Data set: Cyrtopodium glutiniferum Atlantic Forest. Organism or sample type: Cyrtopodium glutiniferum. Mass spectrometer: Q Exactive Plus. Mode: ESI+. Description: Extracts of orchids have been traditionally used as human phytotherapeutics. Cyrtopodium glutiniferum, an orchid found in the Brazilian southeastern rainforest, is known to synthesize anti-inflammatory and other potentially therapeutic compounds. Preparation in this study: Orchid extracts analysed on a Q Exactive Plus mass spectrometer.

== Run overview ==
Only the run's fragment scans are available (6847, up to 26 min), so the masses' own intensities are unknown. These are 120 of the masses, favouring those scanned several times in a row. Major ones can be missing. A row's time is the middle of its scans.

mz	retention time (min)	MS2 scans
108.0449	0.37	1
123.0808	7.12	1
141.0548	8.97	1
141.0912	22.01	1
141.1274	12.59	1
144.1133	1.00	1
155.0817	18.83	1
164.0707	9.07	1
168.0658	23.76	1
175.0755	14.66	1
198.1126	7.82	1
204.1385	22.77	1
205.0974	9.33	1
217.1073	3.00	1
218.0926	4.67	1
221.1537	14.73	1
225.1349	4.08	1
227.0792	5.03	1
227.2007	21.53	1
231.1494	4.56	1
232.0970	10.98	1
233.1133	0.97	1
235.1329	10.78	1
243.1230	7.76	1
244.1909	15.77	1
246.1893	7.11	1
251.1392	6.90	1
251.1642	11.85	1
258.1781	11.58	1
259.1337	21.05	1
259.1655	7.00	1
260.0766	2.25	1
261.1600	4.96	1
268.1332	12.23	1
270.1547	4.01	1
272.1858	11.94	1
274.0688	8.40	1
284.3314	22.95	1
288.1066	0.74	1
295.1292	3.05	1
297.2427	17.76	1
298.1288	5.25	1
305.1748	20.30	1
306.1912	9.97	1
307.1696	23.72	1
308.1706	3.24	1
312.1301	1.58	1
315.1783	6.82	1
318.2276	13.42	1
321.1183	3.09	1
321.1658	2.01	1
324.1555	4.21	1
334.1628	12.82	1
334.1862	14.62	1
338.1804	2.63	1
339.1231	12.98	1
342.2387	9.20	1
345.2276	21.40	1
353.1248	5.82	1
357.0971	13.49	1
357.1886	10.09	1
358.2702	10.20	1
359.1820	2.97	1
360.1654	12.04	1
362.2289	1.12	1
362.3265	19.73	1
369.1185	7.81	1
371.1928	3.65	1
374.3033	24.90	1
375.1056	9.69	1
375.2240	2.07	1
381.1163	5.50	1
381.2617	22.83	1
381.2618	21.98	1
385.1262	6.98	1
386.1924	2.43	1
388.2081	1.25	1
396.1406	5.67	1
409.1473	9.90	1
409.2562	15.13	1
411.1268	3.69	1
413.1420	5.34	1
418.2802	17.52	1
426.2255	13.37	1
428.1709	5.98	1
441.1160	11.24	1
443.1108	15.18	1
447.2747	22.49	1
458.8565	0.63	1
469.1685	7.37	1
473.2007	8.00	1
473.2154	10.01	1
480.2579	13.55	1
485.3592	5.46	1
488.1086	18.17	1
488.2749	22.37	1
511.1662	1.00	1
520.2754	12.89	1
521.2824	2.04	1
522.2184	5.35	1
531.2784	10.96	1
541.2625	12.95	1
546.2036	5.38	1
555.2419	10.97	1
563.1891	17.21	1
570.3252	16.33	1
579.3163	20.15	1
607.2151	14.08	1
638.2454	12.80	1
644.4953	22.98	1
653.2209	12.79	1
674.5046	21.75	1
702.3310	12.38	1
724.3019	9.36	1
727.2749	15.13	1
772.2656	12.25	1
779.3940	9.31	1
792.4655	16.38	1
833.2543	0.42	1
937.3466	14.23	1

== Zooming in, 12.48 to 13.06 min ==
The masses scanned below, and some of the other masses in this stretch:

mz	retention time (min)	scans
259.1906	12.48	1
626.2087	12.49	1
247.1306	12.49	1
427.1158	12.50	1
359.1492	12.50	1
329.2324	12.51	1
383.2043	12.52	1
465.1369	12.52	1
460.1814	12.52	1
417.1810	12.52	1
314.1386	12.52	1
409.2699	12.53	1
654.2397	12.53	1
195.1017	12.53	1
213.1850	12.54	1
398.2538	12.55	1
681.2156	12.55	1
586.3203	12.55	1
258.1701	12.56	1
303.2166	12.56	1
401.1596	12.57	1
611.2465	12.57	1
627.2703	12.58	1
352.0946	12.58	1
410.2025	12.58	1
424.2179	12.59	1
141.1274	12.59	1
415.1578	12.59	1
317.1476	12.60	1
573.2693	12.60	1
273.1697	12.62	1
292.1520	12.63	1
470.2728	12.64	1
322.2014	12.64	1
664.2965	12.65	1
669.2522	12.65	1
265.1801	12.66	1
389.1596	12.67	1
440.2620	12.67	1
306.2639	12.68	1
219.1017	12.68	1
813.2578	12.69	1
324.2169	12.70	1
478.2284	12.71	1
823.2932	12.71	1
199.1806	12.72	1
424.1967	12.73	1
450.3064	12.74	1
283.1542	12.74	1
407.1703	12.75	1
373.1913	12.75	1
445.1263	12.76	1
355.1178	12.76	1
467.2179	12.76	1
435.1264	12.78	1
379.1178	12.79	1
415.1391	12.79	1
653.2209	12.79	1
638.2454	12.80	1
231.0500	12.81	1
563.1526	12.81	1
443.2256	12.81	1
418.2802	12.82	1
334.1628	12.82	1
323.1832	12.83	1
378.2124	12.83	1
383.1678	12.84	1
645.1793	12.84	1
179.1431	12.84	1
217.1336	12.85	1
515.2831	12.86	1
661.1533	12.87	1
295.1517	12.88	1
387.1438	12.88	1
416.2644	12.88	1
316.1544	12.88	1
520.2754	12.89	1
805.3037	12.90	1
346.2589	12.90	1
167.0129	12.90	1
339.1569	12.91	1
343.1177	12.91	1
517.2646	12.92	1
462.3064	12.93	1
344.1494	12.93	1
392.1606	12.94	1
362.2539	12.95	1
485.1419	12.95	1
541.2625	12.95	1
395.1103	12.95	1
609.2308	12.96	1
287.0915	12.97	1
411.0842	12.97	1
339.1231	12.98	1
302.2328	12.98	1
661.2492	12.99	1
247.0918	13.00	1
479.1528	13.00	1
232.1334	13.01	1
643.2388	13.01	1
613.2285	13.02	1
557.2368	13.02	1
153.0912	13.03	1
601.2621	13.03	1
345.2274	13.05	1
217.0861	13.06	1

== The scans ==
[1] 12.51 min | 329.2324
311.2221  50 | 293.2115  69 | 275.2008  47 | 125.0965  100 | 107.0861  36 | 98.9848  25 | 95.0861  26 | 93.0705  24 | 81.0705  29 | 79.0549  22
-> The ion is C18H33O5+.
Peak assignments: 79.0549 C6H7+; 81.0705 C6H9+; 93.0705 C7H9+; 95.0861 C7H11+; 107.0861 C8H11+; 125.0965 C8H13O+; 275.2008 C18H27O2+ (3 H2O lost); 293.2115 C18H29O3+ (2 H2O lost); 311.2221 C18H31O4+ (H2O lost)

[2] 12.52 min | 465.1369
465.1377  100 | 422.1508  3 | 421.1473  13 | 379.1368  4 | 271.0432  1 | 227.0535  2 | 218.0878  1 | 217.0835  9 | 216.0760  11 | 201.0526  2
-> Likely formula C20H26O11 ([M+Na]+, ion C20H26NaO11+).
Candidates for C20H26O11 [M+Na]+, with the chance of each: CC=Cc1cc(OC)c(OC2OC(COC(=O)CC(=O)O)C(O)C(O)C2O)c(OC)c1 (in silico) (18%); not listed (82%)
Peak assignments: 201.0526 C10H10NaO3+; 216.0760 C11H13NaO3+•; 217.0835 C11H14NaO3+; 227.0535 C8H12NaO6+; 271.0432 C9H12NaO8+; 379.1368 C17H24NaO8+ (C3H2O3 lost); 465.1377 C20H26NaO11+ (precursor)

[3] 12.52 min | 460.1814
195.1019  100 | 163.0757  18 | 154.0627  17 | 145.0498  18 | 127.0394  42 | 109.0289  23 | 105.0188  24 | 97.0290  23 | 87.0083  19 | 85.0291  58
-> Appears at about the same time as scan 2, and the two masses fit one molecule, C20H26O11, as [M+Na]+ there and [M+NH4]+ here. The ion is then C20H30NO11+.
Candidates for C20H26O11 [M+NH4]+, with the chance of each: C=CCc1cc(OC)c(OC2OC(COC(=O)CC(=O)O)C(O)C(O)C2O)c(OC)c1 (in silico) (11%); not listed (89%)
Peak assignments: 85.0291 C4H5O2+; 87.0083 C3H3O3+; 97.0290 C5H5O2+; 105.0188 C3H5O4+; 109.0289 C6H5O2+; 127.0394 C6H7O3+; 145.0498 C6H9O4+; 154.0627 C8H10O3+•; 163.0757 C10H11O2+; 195.1019 C11H15O3+

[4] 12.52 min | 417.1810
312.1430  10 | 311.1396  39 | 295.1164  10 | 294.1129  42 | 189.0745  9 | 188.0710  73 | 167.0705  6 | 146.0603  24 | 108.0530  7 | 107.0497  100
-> Likely formula C25H24N2O4 ([M+H]+, ion C25H25N2O4+).
Peak assignments: 107.0497 C7H7O+; 146.0603 C9H8NO+; 167.0705 C9H11O3+; 188.0710 C11H10NO2+; 294.1129 C18H16NO3+; 311.1396 C18H19N2O3+

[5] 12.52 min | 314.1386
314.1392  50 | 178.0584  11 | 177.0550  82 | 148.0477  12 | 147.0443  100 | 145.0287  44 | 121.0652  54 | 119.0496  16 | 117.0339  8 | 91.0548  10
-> The ion is C18H20NO4+.
Peak assignments: 91.0548 C7H7+; 117.0339 C8H5O+; 119.0496 C8H7O+; 121.0652 C8H9O+; 145.0287 C9H5O2+; 147.0443 C9H7O2+; 177.0550 C10H9O3+; 314.1392 C18H20NO4+ (precursor)

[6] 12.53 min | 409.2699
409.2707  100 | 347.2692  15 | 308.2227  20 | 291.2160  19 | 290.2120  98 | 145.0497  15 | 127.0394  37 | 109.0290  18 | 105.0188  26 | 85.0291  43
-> Likely formula C22H36N2O5 ([M+H]+, ion C22H37N2O5+).
Peak assignments: 85.0291 C4H5O2+; 105.0188 C3H5O4+; 109.0290 C6H5O2+; 127.0394 C6H7O3+; 145.0497 C6H9O4+; 290.2120 C18H28NO2+; 308.2227 C18H30NO3+; 409.2707 C22H37N2O5+ (precursor)

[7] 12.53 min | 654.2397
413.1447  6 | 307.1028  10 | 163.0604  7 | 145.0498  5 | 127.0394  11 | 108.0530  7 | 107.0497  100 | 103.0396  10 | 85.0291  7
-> Likely formula C30H36O15 ([M+NH4]+, ion C30H40NO15+).
Peak assignments: 85.0291 C4H5O2+; 103.0396 C4H7O3+; 107.0497 C7H7O+; 127.0394 C6H7O3+; 145.0498 C6H9O4+; 163.0604 C6H11O5+; 307.1028 C12H19O9+

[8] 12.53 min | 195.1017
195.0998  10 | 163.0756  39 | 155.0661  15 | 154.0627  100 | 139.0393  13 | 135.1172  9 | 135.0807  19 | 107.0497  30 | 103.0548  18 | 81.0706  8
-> [M+H]+ of C11H14O3. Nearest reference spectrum 4-Allyl-2,6-dimethoxyphenol, C=CCc1cc(OC)c(O)c(OC)c1; the fit is partial, so an isomer is as likely. Compound class: Phenols.
Peak assignments: 103.0548 C8H7+ (C3H8O3 lost); 107.0497 C7H7O+ (C4H8O2 lost); 135.0807 C9H11O+ (C2H4O2 lost); 139.0393 C7H7O3+ (C4H8 lost); 154.0627 C8H10O3+•; 163.0756 C10H11O2+ (CH4O lost)

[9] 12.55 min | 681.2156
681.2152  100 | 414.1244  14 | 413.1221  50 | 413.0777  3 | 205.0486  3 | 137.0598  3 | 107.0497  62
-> Likely formula C33H38O14 ([M+Na]+, ion C33H38NaO14+).
Peak assignments: 107.0497 C7H7O+; 137.0598 C8H9O2+; 205.0486 C9H10NaO4+; 413.1221 C20H22NaO8+; 681.2152 C33H38NaO14+ (precursor)

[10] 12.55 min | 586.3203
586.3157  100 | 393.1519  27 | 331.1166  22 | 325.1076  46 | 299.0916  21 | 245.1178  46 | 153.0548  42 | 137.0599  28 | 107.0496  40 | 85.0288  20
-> Small ions: 107.0496 C7H7O+, 85.0288 C4H5O2+.

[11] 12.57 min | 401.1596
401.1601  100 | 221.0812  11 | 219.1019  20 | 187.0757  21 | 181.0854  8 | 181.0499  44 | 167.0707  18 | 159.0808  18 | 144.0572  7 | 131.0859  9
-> Likely formula C22H24O7 ([M+H]+, ion C22H25O7+).
Peak assignments: 131.0859 C10H11+; 144.0572 C10H8O+•; 159.0808 C11H11O+; 167.0707 C9H11O3+; 181.0499 C9H9O4+; 187.0757 C12H11O2+; 219.1019 C13H15O3+; 221.0812 C12H13O4+; 401.1601 C22H25O7+ (precursor)

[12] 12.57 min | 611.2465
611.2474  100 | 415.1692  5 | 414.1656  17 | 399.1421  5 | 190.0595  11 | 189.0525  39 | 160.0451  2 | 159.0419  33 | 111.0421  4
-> [M+Na]+ of C31H40O11; a weak lead is COc1cc(CC(CO)C(CO)Cc2cc(OC)c(O)c(OC)c2)ccc1OC(CO)C(O)c1ccc(O)c(CO)c1 or something close to it.
Peak assignments: 111.0421 C4H8NaO2+; 159.0419 C8H8NaO2+; 189.0525 C9H10NaO3+; 399.1421 C20H24NaO7+; 414.1656 C21H27NaO7+•; 611.2474 C31H40NaO11+ (precursor)

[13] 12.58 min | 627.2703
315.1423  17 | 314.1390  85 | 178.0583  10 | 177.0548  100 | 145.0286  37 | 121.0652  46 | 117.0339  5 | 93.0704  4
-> The ion is C36H39N2O8+. Class: Phenols.
Peak assignments: 93.0704 C7H9+; 117.0339 C8H5O+; 121.0652 C8H9O+; 145.0286 C9H5O2+; 177.0548 C10H9O3+; 314.1390 C18H20NO4+

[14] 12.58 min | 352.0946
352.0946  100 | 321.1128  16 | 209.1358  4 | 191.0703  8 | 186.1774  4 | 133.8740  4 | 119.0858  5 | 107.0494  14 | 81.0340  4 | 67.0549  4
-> Small ions: 119.0858 C9H11+, 107.0494 C7H7O+, 81.0340 C5H5O+, 67.0549 C5H7+.

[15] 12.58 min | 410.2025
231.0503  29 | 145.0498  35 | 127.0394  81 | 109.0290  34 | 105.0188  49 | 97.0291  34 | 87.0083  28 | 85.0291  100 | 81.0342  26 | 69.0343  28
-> Likely formula C17H28O10 ([M+NH4]+, ion C17H32NO10+).
Candidates for C17H28O10 [M+NH4]+, with the chance of each: CCCCCCCC(=O)OC1OC(COC(=O)CC(=O)O)C(O)C(O)C1O (in silico) (19%); not listed (81%)
Peak assignments: 69.0343 C4H5O+; 81.0342 C5H5O+; 85.0291 C4H5O2+; 87.0083 C3H3O3+; 97.0291 C5H5O2+; 105.0188 C3H5O4+; 109.0290 C6H5O2+; 127.0394 C6H7O3+; 145.0498 C6H9O4+

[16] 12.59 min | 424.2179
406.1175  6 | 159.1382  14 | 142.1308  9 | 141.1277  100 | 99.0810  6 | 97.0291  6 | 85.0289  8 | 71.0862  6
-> Likely formula C18H30O10 ([M+NH4]+, ion C18H34NO10+).
Peak assignments: 71.0862 C5H11+; 85.0289 C4H5O2+; 97.0291 C5H5O2+; 99.0810 C6H11O+; 141.1277 C9H17O+; 159.1382 C9H19O2+

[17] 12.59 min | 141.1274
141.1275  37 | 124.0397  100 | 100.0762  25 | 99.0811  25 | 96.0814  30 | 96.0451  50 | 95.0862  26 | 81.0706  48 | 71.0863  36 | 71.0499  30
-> Losses from the precursor: C3H6 to 99.0811, C2H6O to 95.0862. Small ions: 99.0811 C6H11O+, 96.0814 C6H10N+, 95.0862 C7H11+, 81.0706 C6H9+, 71.0499 C4H7O+.

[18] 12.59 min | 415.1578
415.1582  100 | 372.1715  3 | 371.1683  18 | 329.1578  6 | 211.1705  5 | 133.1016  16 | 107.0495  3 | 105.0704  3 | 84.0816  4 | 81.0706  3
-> Elutes with scan 15, and the two masses fit one molecule, C17H28O10, as [M+NH4]+ there and [M+Na]+ here. From this scan alone: Losses from the precursor: CO2 to 371.1683, C3H2O3 to 329.1578. Small ions: 133.1016 C10H13+, 107.0495 C7H7O+, 105.0704 C8H9+, 84.0816 C5H10N+, 81.0706 C6H9+.

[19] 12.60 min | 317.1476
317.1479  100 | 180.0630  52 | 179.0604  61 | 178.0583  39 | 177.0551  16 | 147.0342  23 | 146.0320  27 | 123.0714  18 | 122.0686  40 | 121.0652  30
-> Small ions: 121.0652 C8H9O+.

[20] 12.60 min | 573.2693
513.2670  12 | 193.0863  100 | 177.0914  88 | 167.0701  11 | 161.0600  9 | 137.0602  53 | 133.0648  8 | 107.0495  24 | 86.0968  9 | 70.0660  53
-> Small ions: 107.0495 C7H7O+, 86.0968 C5H12N+.

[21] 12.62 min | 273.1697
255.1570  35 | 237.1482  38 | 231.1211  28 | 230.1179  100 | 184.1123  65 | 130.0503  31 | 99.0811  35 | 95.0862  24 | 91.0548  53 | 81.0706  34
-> The ion is C14H25O5+. This scan alone may not settle the call.
Peak assignments: 81.0706 C6H9+; 91.0548 C7H7+; 95.0862 C7H11+; 99.0811 C6H11O+

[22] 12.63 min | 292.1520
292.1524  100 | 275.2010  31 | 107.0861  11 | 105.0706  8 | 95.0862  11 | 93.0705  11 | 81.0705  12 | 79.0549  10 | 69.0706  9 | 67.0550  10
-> Likely formula C14H23NO4 ([M+Na]+, ion C14H23NNaO4+). This ion alone may not settle the call.
Peak assignments: 67.0550 C5H7+; 69.0706 C5H9+; 79.0549 C6H7+; 81.0705 C6H9+; 93.0705 C7H9+; 95.0862 C7H11+; 105.0706 C8H9+; 107.0861 C8H11+; 292.1524 C14H23NNaO4+ (precursor)

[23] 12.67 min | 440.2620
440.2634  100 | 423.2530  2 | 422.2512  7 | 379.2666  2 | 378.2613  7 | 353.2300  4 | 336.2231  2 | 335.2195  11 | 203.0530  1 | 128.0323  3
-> Likely formula C21H39NO7 ([M+Na]+, ion C21H39NNaO7+).

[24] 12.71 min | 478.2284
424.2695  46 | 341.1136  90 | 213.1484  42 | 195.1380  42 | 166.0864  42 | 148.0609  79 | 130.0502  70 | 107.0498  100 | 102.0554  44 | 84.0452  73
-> Ion formula probably C21H36NO11+.
Peak assignments: 84.0452 C4H6NO+; 102.0554 C4H8NO2+; 107.0498 C7H7O+; 130.0502 C5H8NO3+; 148.0609 C5H10NO4+; 166.0864 C9H12NO2+; 195.1380 C12H19O2+

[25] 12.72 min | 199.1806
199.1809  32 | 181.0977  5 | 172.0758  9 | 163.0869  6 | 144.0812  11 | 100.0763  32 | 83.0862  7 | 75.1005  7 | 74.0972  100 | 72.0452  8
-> Likely formula C11H22N2O ([M+H]+, ion C11H23N2O+). Class: Organic carbonic acids and derivatives. This scan alone may not settle the call.
Candidates for C11H22N2O [M+H]+, with the chance of each: 3-cyclohexyl-1,1-diethylurea, CCN(CC)C(=O)NC1CCCCC1 (15%); 3-(cyclopentylmethyl)-1,1-diethylurea, CCN(CC)C(=O)NCC1CCCC1 (5%); not listed (80%)
Peak assignments: 72.0452 C3H6NO+; 74.0972 C4H12N+; 83.0862 C6H11+; 100.0763 C5H10NO+ (C6H13N lost); 199.1809 C11H23N2O+ (precursor)

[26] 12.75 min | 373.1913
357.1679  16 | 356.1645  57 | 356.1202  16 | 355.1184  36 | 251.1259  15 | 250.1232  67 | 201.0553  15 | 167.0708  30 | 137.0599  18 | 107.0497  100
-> Small ions: 107.0497 C7H7O+. Tentative formulas, best first: C16H29N4O4S+ 0.45.

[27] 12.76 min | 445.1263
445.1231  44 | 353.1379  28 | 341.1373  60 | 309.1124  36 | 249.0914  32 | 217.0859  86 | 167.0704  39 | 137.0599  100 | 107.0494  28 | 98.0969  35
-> Small ions: 107.0494 C7H7O+, 98.0969 C6H12N+.

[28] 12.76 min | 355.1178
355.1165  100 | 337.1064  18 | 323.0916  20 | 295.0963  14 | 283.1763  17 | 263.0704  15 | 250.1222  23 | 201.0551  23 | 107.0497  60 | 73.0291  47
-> Losses from the precursor: CH4O to 323.0916. Small ions: 107.0497 C7H7O+, 73.0291 C3H5O2+.

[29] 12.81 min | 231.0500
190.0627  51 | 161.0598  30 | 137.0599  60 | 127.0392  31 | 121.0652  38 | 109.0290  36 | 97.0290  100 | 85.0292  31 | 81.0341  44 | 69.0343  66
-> Ion formula probably C9H11O7+.
Peak assignments: 69.0343 C4H5O+; 81.0341 C5H5O+; 85.0292 C4H5O2+; 97.0290 C5H5O2+; 109.0290 C6H5O2+; 127.0392 C6H7O3+

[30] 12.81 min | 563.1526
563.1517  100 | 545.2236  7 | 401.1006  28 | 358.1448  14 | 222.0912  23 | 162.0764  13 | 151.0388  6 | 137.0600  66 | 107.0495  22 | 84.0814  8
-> Losses from the precursor: C6H10O5 to 401.1006. Small ions: 162.0764 C6H12NO4+, 107.0495 C7H7O+, 84.0814 C5H10N+.

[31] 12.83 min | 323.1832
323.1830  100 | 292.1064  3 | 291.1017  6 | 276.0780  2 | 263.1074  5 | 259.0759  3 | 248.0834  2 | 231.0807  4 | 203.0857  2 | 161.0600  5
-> Ion formula probably C16H28NaO5+. This ion alone may not settle the call.

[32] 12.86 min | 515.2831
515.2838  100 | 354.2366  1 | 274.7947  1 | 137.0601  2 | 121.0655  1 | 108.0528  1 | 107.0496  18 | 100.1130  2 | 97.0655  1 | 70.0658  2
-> Ion formula probably C24H44NaO10+. This scan alone may not settle the call.
Peak assignments: 97.0655 C6H9O+; 107.0496 C7H7O+; 121.0655 C8H9O+; 137.0601 C8H9O2+; 515.2838 C24H44NaO10+ (precursor)

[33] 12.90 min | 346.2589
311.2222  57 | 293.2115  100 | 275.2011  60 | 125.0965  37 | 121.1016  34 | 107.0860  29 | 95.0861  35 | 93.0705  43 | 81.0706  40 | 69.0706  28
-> Likely formula C18H32O5 ([M+NH4]+, ion C18H36NO5+).
Peak assignments: 69.0706 C5H9+; 81.0706 C6H9+; 93.0705 C7H9+; 95.0861 C7H11+; 107.0860 C8H11+; 121.1016 C9H13+; 125.0965 C8H13O+; 275.2011 C18H27O2+; 293.2115 C18H29O3+ (2 H2O + NH3 lost); 311.2222 C18H31O4+ (H2O + NH3 lost)

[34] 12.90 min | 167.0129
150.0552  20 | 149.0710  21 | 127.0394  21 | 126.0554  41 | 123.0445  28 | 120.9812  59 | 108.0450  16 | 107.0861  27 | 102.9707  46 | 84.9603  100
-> No annotation.

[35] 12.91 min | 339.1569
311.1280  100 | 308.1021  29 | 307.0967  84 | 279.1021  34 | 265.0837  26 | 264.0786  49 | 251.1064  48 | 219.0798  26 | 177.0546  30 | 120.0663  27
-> Small ions: 120.0663 C4H10NO3+.

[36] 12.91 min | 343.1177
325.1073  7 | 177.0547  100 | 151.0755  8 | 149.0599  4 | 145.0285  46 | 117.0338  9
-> Likely formula C19H18O6 ([M+H]+, ion C19H19O6+).
Peak assignments: 117.0338 C8H5O+; 145.0285 C9H5O2+; 149.0599 C9H9O2+; 151.0755 C9H11O2+; 177.0547 C10H9O3+

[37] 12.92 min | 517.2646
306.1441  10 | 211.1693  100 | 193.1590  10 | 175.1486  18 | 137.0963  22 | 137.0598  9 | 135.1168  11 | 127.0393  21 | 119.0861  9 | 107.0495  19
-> Likely formula C25H40O11 ([M+H]+, ion C25H41O11+). Class: Fatty Acyls.
Peak assignments: 107.0495 C7H7O+; 119.0861 C9H11+; 127.0393 C6H7O3+; 135.1168 C10H15+; 137.0598 C8H9O2+; 137.0963 C9H13O+; 175.1486 C13H19+; 193.1590 C13H21O+; 211.1693 C13H23O2+

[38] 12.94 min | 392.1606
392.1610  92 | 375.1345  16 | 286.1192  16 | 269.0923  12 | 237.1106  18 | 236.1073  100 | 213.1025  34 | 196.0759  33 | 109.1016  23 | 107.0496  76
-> Likely formula C22H21N3O4 ([M+H]+, ion C22H22N3O4+).
Peak assignments: 107.0496 C7H7O+; 109.1016 C8H13+; 196.0759 C13H10NO+; 213.1025 C13H13N2O+; 236.1073 C16H14NO+; 269.0923 C15H13N2O3+; 286.1192 C15H16N3O3+; 375.1345 C22H19N2O4+ (NH3 lost); 392.1610 C22H22N3O4+ (precursor)

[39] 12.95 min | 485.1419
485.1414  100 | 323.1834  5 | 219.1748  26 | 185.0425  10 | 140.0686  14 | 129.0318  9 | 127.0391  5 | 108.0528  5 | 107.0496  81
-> Ion formula probably C23H26NaO10+. This ion alone may not settle the call.
Peak assignments: 107.0496 C7H7O+; 127.0391 C6H7O3+; 129.0318 C7H6NaO+; 185.0425 C6H10NaO5+; 219.1748 C15H23O+; 485.1414 C23H26NaO10+ (precursor)

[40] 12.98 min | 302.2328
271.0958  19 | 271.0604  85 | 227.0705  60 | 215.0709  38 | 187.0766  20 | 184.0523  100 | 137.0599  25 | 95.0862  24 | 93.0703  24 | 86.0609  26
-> Ion formula probably C16H32NO4+. Some main peaks are unassigned, so the spectrum may be mixed.

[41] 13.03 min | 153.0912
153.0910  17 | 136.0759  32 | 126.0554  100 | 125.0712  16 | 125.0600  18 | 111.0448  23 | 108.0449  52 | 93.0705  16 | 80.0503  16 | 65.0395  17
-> Likely formula C9H12O2 ([M+H]+, ion C9H13O2+). Some main peaks are unassigned, so the spectrum may be mixed.

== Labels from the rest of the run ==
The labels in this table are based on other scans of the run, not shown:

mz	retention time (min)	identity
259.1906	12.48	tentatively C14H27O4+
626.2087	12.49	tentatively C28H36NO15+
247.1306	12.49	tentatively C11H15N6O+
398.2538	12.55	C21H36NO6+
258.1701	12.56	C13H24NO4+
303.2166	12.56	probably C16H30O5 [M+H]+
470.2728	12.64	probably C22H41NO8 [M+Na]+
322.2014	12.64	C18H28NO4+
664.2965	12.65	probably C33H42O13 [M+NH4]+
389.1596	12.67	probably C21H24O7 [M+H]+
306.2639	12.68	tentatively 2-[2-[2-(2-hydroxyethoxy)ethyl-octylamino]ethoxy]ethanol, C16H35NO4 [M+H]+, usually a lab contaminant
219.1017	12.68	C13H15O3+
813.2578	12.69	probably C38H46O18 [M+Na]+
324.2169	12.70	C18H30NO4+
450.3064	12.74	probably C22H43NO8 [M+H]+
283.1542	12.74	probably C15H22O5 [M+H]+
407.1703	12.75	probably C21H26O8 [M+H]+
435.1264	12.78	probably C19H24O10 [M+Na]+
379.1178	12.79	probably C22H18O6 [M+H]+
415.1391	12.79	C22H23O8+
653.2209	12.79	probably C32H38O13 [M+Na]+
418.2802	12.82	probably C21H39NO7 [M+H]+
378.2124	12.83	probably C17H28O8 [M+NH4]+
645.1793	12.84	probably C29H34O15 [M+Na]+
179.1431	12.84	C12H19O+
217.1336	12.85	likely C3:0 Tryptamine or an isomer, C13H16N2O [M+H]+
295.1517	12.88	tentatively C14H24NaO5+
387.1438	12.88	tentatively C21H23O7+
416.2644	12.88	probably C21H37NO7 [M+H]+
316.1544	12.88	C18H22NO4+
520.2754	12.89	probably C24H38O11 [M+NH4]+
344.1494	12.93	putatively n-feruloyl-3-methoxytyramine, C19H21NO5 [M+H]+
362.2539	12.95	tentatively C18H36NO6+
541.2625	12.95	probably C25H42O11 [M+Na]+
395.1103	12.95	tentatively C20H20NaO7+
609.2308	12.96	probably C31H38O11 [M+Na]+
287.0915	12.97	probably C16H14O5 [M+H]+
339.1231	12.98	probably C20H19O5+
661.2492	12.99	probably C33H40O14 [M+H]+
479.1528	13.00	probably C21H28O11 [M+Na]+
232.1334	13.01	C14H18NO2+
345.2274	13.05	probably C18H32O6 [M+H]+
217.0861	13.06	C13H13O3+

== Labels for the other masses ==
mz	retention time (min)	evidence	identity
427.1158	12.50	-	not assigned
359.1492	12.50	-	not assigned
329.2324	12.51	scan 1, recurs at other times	C18H33O5+ (perhaps background, or a peak's tail)
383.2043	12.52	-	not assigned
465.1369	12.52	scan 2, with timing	probably [M+Na]+ of the molecule that gives 460.1814 (C20H26O11)
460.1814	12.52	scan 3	probably C20H26O11 [M+NH4]+
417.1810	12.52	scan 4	probably C25H24N2O4 [M+H]+
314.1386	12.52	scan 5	C18H20NO4+
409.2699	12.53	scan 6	probably C22H36N2O5 [M+H]+
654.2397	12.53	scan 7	probably C30H36O15 [M+NH4]+
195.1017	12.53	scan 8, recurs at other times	tentatively 4-Allyl-2,6-dimethoxyphenol or an isomer, C11H14O3 [M+H]+ (perhaps background, or a peak's tail)
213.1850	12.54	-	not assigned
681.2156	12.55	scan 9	probably C33H38O14 [M+Na]+
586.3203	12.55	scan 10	not assigned
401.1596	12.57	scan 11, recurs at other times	probably C22H24O7 [M+H]+ (perhaps background, or a peak's tail)
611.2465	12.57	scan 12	tentatively COc1cc(CC(CO)C(CO)Cc2cc(OC)c(O)c(OC)c2)ccc1OC(CO)C(O)c1ccc(O)c(CO)c1 or an isomer, C31H40O11 [M+Na]+
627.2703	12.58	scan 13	C36H39N2O8+
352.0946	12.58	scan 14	not assigned
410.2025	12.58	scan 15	probably C17H28O10 [M+NH4]+
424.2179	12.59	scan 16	probably C18H30O10 [M+NH4]+
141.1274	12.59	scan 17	not assigned
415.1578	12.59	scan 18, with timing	probably [M+Na]+ of the molecule that gives 410.2025 (C17H28O10)
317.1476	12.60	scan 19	not assigned
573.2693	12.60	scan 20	not assigned
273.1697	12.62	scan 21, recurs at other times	probably C14H25O5+ (perhaps background, or a peak's tail)
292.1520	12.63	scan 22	probably C14H23NO4 [M+Na]+
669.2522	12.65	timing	probably [M+Na]+ of the molecule that gives 664.2965 (C33H42O13)
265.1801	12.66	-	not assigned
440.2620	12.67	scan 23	probably C21H39NO7 [M+Na]+
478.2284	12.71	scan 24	tentatively C21H36NO11+
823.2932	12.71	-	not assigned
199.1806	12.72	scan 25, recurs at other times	probably C11H22N2O [M+H]+ (perhaps background, or a peak's tail)
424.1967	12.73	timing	probably [M+NH4]+ of the molecule that gives 407.1703 (C21H26O8)
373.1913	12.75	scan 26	not assigned
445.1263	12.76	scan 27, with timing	probably [M+K]+ of the molecule that gives 407.1703 (C21H26O8)
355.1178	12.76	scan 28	not assigned
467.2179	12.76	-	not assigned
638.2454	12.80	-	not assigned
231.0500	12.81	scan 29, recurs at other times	tentatively C9H11O7+ (perhaps background, or a peak's tail)
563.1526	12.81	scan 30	not assigned
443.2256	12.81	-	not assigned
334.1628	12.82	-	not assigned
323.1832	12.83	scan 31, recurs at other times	tentatively C16H28NaO5+ (perhaps background, or a peak's tail)
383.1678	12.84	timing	probably [M+Na]+ of the molecule that gives 378.2124 (C17H28O8)
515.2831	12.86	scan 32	tentatively C24H44NaO10+
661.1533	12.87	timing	probably [M+K]+ of the molecule that gives 645.1793 (C29H34O15)
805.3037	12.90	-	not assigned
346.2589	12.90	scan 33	probably C18H32O5 [M+NH4]+
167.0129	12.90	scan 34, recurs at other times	not assigned (perhaps background, or a peak's tail)
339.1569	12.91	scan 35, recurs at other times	not assigned (perhaps background, or a peak's tail)
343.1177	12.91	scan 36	probably C19H18O6 [M+H]+
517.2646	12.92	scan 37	probably C25H40O11 [M+H]+
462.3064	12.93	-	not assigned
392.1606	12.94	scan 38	probably C22H21N3O4 [M+H]+
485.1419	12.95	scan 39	tentatively C23H26NaO10+
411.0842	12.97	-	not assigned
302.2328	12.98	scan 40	tentatively C16H32NO4+ (the spectrum may be mixed)
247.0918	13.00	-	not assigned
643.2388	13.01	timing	probably [M+H-H2O]+ of the molecule that gives 661.2492 (C33H40O14)
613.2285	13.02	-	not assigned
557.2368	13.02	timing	probably [M+K]+ of the molecule that gives 541.2625 (C25H42O11)
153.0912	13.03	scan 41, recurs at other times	probably C9H12O2 [M+H]+ (the spectrum may be mixed) (perhaps background, or a peak's tail)
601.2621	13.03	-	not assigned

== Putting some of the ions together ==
- At 12.52 min, 2 masses probably come from one molecule, C20H26O11: 460.1814 [M+NH4]+ and 465.1369 [M+Na]+.
- At 12.58 min, 2 masses probably come from one molecule, C17H28O10: 410.2025 [M+NH4]+ and 415.1578 [M+Na]+.
- At 12.65 min, 2 masses probably come from one molecule, C33H42O13: 664.2965 [M+NH4]+ and 669.2522 [M+Na]+.
- At 12.75 min, 3 masses probably come from one molecule, C21H26O8: 407.1703 [M+H]+, 424.1967 [M+NH4]+ and 445.1263 [M+K]+.
- At 12.83 min, 2 masses probably come from one molecule, C17H28O8: 378.2124 [M+NH4]+ and 383.1678 [M+Na]+.
- At 12.84 min, 2 masses probably come from one molecule, C29H34O15: 645.1793 [M+Na]+ and 661.1533 [M+K]+.
- At 12.95 min, 2 masses probably come from one molecule, C25H42O11: 541.2625 [M+Na]+ and 557.2368 [M+K]+.
- At 12.99 min, 2 masses probably come from one molecule, C33H40O14: 661.2492 [M+H]+ and 643.2388 [M+H-H2O]+.